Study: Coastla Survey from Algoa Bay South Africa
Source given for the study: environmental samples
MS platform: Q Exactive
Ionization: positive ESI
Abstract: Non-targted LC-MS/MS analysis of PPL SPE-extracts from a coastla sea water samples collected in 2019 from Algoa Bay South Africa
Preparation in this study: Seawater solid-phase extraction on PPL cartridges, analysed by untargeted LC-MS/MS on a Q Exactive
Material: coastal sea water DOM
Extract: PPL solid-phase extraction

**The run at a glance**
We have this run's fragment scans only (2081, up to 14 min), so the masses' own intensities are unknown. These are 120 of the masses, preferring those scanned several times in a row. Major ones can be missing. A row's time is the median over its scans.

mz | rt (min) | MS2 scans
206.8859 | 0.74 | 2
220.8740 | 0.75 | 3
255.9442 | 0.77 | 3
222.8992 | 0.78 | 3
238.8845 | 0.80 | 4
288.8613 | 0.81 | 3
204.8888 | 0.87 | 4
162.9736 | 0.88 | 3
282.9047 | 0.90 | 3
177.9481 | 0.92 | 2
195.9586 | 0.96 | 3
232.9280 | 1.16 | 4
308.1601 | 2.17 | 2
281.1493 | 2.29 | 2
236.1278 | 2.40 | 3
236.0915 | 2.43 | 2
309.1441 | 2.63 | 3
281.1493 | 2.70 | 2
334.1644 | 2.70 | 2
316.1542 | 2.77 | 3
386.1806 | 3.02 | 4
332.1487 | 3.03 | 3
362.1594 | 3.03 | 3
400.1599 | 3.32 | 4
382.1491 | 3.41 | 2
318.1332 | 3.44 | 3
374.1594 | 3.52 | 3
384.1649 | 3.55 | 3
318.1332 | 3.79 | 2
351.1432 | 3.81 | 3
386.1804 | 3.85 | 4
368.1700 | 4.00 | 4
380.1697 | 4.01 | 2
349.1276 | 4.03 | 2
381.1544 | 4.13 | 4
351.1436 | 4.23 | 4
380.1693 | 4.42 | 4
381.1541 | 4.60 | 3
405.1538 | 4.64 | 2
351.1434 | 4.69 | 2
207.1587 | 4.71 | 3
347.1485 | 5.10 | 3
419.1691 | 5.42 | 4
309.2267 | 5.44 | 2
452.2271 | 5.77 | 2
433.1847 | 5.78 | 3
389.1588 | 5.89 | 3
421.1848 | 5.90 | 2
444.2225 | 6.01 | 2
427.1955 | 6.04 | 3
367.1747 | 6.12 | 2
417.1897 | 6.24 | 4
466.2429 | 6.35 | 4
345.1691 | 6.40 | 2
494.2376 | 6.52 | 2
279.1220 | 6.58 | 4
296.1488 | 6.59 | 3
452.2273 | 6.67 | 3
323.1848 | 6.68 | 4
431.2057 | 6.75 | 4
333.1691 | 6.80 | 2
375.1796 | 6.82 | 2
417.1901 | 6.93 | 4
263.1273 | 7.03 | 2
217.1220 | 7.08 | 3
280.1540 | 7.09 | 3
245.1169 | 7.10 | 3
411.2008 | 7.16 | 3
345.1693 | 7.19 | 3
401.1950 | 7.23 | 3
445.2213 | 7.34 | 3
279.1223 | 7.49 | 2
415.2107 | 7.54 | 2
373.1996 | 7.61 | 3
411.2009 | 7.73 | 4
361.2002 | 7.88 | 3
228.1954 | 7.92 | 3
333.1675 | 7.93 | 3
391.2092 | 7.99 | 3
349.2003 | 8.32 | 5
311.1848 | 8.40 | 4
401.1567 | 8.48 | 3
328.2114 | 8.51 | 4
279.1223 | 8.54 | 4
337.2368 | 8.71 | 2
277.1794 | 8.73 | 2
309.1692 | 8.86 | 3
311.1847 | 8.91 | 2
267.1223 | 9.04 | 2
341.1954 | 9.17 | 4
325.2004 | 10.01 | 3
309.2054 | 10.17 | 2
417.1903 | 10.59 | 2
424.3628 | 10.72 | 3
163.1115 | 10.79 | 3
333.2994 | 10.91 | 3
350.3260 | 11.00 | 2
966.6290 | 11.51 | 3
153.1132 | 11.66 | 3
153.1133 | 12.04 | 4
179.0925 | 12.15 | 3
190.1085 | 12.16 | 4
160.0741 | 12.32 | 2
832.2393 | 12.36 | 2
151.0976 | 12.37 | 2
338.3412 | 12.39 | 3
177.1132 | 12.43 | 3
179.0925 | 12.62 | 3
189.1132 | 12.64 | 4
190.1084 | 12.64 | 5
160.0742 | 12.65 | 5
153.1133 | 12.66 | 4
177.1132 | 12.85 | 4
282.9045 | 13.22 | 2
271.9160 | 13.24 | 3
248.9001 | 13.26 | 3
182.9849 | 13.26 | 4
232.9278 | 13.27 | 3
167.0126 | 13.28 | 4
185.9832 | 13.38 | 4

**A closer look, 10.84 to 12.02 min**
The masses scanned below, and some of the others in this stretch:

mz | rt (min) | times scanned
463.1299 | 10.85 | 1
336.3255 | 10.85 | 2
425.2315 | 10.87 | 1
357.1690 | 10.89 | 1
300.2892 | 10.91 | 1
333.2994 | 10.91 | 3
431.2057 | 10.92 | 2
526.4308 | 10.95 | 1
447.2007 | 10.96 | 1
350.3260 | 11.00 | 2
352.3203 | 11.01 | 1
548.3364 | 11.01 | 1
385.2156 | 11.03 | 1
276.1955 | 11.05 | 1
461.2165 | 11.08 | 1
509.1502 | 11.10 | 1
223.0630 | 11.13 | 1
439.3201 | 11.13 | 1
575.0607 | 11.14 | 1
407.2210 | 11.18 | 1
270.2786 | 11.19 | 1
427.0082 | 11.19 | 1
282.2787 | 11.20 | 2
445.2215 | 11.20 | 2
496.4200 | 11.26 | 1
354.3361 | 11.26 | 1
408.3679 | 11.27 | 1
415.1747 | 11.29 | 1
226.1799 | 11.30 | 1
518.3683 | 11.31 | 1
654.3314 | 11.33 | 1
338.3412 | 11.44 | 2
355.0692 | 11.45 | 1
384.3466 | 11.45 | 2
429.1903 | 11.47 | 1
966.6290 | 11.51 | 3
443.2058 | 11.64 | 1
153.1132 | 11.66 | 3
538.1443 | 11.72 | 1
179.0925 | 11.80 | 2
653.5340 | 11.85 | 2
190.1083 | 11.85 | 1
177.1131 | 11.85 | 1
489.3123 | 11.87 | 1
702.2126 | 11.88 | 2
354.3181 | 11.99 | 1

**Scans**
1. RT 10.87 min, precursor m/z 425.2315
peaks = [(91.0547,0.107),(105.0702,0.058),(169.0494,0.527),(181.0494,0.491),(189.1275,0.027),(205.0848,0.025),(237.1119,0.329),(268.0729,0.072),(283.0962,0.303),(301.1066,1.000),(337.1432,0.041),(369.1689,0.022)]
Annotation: C26H33O5+; most likely C26H32O5 as [M+H]+. No structure assigned.
Possible structures for C26H32O5 [M+H]+ (probability): COC1(CC=C(C)C)C(=O)C(C(=O)CCc2ccccc2)=C(O)C(CC=C(C)C)=C1O (0.35); something else (0.65)
Fragment ions: 337.1432: C21H21O4+ (loss of C5H12O); 283.0962: C17H15O4+; 237.1119: C13H17O4+; 181.0494: C9H9O4+; 169.0494: C8H9O4+; 105.0702: C8H9+; 91.0547: C7H7+

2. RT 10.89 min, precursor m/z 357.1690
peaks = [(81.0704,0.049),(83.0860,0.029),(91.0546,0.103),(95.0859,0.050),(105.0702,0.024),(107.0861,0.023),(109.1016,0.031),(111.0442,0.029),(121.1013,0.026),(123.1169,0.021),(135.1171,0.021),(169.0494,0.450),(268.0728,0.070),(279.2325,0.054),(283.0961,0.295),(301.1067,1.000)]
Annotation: C21H25O5+; most likely C21H24O5 as [M+H]+. No structure assigned.

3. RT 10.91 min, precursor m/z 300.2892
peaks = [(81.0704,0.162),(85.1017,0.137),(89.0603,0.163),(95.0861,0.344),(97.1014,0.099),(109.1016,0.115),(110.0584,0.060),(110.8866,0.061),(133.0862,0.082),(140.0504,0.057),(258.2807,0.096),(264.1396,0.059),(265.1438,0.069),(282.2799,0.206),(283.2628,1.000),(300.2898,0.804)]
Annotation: The ion is C18H38NO2+.
Fragment ions: 300.2898: precursor; 282.2799: C18H36NO+ (loss of H2O); 258.2807: C16H36NO+ (loss of C2H2O); 109.1016: C8H13+; 97.1014: C7H13+; 95.0861: C7H11+; 85.1017: C6H13+; 81.0704: C6H9+

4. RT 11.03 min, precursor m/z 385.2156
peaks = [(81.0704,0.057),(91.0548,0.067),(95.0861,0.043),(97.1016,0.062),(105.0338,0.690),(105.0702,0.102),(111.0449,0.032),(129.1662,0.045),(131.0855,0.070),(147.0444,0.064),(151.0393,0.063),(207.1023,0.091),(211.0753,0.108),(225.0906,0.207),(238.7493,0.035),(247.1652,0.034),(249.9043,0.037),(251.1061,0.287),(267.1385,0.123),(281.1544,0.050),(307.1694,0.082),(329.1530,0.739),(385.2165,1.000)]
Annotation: Neutral losses: C6H6 to 307.1694. Low-mass fragments fit 131.0855 C10H11+, 105.0702 C8H9+, 97.1016 C7H13+, 95.0861 C7H11+, 91.0548 C7H7+, 81.0704 C6H9+. Ranked ion formulas (unconfirmed): C19H33N2O4S+ 0.15. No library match.

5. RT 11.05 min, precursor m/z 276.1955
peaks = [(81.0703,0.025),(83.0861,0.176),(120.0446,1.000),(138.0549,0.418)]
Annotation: Tentatively Menthyl anthranilate, CC1CCC(C(C)C)C(OC(=O)c2ccccc2N)C1 (C17H25NO2, [M+H]+). Likely class: Prenol lipids.
Possible structures for C17H25NO2 [M+H]+ (probability): Menthyl anthranilate, CC1CCC(C(C)C)C(OC(=O)c2ccccc2N)C1 (0.69); Citronellyl anthranilate, CC(C)=CCCC(C)CCOC(=O)c1ccccc1N (0.15); something else (0.16)
Fragment ions: 138.0549: C7H8NO2+; 120.0446: C7H6NO+; 83.0861: C6H11+

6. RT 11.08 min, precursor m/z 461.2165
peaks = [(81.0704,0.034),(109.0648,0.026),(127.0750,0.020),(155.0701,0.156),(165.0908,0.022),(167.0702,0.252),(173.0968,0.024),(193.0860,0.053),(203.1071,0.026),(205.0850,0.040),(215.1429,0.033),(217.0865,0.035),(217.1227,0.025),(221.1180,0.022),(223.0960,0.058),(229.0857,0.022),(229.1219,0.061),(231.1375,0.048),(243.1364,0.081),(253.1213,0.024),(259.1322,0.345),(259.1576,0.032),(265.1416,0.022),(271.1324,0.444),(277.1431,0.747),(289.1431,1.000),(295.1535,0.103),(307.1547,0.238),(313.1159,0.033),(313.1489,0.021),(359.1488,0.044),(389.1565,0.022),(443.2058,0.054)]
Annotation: C25H33O8+; most likely C25H32O8 as [M+H]+. No structure assigned.
Fragment ions: 359.1488: C20H23O6+; 307.1547: C17H23O5+; 289.1431: C17H21O4+; 277.1431: C16H21O4+; 231.1375: C15H19O2+; 229.1219: C15H17O2+; 223.0960: C12H15O4+; 193.0860: C11H13O3+; 167.0702: C9H11O3+; 155.0701: C8H11O3+

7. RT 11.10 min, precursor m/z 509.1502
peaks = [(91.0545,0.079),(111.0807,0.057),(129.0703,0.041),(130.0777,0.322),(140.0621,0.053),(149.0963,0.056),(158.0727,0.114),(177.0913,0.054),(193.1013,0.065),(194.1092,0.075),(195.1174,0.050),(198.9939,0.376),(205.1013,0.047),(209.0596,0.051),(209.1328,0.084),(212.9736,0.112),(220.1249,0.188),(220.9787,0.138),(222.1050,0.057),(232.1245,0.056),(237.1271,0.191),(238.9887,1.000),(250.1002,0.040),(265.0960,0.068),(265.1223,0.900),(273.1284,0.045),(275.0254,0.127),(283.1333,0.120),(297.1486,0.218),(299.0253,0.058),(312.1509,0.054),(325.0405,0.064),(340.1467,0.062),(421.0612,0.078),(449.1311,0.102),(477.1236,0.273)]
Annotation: Probably not a sample metabolite as such: calcium adduct ion, CaC15H32N3O12Na+.

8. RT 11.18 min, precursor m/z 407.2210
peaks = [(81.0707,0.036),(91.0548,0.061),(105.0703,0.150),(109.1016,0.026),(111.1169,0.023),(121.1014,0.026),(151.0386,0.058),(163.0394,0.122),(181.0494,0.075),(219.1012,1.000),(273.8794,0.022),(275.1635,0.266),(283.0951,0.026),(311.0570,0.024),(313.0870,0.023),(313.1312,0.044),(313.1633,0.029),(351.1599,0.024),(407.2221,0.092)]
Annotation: C26H31O4+; most likely C26H30O4 as [M+H]+. No structure assigned.
Fragment ions: 407.2221: precursor; 219.1012: C13H15O3+; 181.0494: C9H9O4+; 163.0394: C9H7O3+; 151.0386: C8H7O3+; 105.0703: C8H9+; 91.0548: C7H7+

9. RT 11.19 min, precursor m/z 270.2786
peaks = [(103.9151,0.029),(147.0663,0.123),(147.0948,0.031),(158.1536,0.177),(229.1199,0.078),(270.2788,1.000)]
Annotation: C17H36NO+; most likely C17H35NO as [M+H]+. No structure assigned.

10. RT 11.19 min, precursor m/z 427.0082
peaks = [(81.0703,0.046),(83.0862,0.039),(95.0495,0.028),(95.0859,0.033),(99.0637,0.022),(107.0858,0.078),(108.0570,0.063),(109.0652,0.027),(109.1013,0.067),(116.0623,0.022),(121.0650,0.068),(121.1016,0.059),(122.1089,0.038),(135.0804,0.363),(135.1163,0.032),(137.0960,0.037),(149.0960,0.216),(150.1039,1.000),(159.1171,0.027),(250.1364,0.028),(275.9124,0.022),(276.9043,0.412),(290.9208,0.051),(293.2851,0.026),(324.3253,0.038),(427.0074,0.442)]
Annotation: Low-mass fragments fit 149.0960 C10H13O+, 121.1016 C9H13+, 121.0650 C8H9O+, 109.1013 C8H13+, 107.0858 C8H11+. No confident formula. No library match.

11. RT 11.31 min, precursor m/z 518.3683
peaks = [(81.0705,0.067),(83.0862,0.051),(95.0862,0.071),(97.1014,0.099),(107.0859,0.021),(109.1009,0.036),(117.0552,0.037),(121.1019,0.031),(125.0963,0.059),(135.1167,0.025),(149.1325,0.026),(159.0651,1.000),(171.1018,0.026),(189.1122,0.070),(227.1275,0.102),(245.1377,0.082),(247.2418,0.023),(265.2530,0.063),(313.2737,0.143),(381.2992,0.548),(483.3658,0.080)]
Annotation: Tentatively 2,3-diacetyloxypropyl 12-acetyloxyoctadecanoate, CCCCCCC(CCCCCCCCCCC(=O)OCC(COC(C)=O)OC(C)=O)OC(C)=O or a related isomer (C27H48O8, [M+NH4]+).
Possible structures for C27H48O8 [M+NH4]+ (probability): 2,3-diacetyloxypropyl 12-acetyloxyoctadecanoate, CCCCCCC(CCCCCCCCCCC(=O)OCC(COC(C)=O)OC(C)=O)OC(C)=O (0.23); 2,3-diacetyloxypropyl 9-acetyloxyoctadecanoate, CCCCCCCCCC(CCCCCCCC(=O)OCC(COC(C)=O)OC(C)=O)OC(C)=O (0.08); 2,3-diacetyloxypropyl 10-acetyloxyoctadecanoate, CCCCCCCCC(CCCCCCCCC(=O)OCC(COC(C)=O)OC(C)=O)OC(C)=O (0.08); 1,3-diacetyloxypropan-2-yl 10-acetyloxyoctadecanoate, CCCCCCCCC(CCCCCCCCC(=O)OC(COC(C)=O)COC(C)=O)OC(C)=O (0.06); 1,3-diacetyloxypropan-2-yl 9-acetyloxyoctadecanoate, CCCCCCCCCC(CCCCCCCC(=O)OC(COC(C)=O)COC(C)=O)OC(C)=O (0.05); something else (0.50)
Fragment ions: 313.2737: C19H37O3+; 265.2530: C18H33O+; 227.1275: C12H19O4+; 189.1122: C9H17O4+; 159.0651: C7H11O4+; 125.0963: C8H13O+; 97.1014: C7H13+; 95.0862: C7H11+; 83.0862: C6H11+; 81.0705: C6H9+

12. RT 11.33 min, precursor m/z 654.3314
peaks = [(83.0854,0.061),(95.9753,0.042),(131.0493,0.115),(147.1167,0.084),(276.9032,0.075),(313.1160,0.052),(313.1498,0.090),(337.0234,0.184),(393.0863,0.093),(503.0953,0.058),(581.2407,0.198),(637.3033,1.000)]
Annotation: Best ion formula, uncertain: C33H54NO8P2+. A better scan would help confirm this.

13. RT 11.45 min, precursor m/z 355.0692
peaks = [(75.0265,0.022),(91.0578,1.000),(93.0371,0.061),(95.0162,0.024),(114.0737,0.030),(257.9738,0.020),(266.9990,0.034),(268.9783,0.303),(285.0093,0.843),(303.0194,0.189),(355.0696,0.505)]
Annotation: Likely siloxane background ion.

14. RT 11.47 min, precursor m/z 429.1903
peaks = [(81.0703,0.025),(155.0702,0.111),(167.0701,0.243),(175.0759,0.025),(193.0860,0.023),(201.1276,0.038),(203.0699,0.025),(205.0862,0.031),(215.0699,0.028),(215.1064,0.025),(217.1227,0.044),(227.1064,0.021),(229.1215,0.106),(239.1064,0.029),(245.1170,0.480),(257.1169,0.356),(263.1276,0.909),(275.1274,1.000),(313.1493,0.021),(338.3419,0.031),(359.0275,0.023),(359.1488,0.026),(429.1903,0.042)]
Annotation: C24H29O7+; most likely C24H28O7 as [M+H]+. No structure assigned.
Fragment ions: 429.1903: precursor; 275.1274: C16H19O4+; 263.1276: C15H19O4+; 257.1169: C16H17O3+; 245.1170: C15H17O3+; 217.1227: C14H17O2+; 167.0701: C9H11O3+; 155.0702: C8H11O3+

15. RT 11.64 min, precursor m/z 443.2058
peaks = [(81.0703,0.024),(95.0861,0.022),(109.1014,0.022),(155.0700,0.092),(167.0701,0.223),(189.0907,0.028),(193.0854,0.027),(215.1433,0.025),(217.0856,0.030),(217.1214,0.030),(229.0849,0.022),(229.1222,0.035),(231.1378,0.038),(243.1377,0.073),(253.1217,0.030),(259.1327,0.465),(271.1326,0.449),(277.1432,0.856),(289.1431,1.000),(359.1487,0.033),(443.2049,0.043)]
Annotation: Tentatively CCc1oc(=O)c(Cc2c(O)c3c(c(C(=O)C(C)CC)c2O)OC(C)(C)C=C3)c(O)c1C or a related isomer (C25H30O7, [M+H]+).
Possible structures for C25H30O7 [M+H]+ (probability): CCc1oc(=O)c(Cc2c(O)c3c(c(C(=O)C(C)CC)c2O)OC(C)(C)C=C3)c(O)c1C (0.19); C=C(C)C1Cc2c(O)c(Cc3c(O)c(C)c(CC)oc3=O)c(O)c(C(=O)C(C)CC)c2O1 (0.12); C=C(C)C1Cc2c(O)c(C(=O)C(C)CC)c(O)c(Cc3c(O)c(C)c(CC)oc3=O)c2O1 (0.03); something else (0.66)
Fragment ions: 443.2049: precursor; 289.1431: C17H21O4+; 277.1432: C16H21O4+; 271.1326: C17H19O3+; 259.1327: C16H19O3+; 243.1377: C16H19O2+; 167.0701: C9H11O3+; 155.0700: C8H11O3+

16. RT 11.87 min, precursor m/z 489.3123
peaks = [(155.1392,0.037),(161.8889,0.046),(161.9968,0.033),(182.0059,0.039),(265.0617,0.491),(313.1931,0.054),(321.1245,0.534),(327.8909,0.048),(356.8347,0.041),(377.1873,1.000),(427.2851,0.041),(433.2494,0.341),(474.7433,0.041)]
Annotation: C29H46O4P+; most likely C29H45O4P as [M+H]+. No structure assigned.

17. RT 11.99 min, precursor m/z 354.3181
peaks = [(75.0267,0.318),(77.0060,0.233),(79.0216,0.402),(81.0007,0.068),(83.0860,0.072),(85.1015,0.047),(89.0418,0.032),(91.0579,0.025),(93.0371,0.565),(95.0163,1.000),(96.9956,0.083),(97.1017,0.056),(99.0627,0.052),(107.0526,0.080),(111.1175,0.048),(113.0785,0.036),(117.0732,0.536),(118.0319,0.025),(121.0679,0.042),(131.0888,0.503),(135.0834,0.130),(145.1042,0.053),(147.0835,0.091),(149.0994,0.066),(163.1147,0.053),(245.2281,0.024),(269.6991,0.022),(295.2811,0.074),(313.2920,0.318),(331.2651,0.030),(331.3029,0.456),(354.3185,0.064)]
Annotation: Low-mass fragments fit 97.1017 C7H13+, 83.0860 C6H11+. No confident formula. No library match.

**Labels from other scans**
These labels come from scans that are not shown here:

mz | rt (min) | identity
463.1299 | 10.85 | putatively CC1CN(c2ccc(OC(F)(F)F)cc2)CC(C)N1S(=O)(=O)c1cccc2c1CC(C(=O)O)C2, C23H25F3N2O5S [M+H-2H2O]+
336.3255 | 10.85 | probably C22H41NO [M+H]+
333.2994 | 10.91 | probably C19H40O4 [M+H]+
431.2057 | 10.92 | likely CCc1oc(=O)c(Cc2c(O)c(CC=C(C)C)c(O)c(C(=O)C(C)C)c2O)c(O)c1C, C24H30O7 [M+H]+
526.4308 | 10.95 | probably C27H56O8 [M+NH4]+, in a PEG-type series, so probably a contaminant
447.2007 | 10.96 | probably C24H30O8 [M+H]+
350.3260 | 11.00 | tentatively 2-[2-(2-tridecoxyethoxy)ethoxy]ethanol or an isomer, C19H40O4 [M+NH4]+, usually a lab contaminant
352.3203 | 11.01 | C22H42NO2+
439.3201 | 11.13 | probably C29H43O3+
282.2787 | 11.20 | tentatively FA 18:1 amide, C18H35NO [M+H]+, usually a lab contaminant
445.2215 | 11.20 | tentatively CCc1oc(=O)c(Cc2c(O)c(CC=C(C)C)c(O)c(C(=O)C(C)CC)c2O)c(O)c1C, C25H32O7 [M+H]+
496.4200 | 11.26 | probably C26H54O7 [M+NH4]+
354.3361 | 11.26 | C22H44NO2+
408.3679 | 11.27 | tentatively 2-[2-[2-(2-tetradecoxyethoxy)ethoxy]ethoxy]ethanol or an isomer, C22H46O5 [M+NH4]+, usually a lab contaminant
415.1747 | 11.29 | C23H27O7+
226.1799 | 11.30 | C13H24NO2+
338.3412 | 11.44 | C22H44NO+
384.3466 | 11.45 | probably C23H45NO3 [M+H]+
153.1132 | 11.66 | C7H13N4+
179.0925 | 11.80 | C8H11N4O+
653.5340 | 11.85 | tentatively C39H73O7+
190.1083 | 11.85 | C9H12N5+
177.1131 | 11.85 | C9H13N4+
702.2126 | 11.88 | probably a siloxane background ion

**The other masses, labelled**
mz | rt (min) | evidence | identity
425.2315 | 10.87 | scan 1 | probably C26H32O5 [M+H]+
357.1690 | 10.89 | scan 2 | probably C21H24O5 [M+H]+
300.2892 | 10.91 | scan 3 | C18H38NO2+
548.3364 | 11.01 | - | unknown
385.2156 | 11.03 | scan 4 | unknown
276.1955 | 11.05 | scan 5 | tentatively Menthyl anthranilate, C17H25NO2 [M+H]+
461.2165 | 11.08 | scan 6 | probably C25H32O8 [M+H]+
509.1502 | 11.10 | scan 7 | probably a calcium adduct ion
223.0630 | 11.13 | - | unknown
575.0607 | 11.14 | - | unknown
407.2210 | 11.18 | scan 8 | probably C26H30O4 [M+H]+
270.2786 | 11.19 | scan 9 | probably C17H35NO [M+H]+
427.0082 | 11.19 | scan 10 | unknown
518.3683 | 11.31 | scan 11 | tentatively 2,3-diacetyloxypropyl 12-acetyloxyoctadecanoate or an isomer, C27H48O8 [M+NH4]+
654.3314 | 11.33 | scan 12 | tentatively C33H54NO8P2+
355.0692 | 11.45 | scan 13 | probably a siloxane background ion
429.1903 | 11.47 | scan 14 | probably C24H28O7 [M+H]+
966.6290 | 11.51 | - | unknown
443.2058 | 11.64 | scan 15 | tentatively CCc1oc(=O)c(Cc2c(O)c3c(c(C(=O)C(C)CC)c2O)OC(C)(C)C=C3)c(O)c1C or an isomer, C25H30O7 [M+H]+
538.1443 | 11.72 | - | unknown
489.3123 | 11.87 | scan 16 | probably C29H45O4P [M+H]+
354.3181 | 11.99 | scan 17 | unknown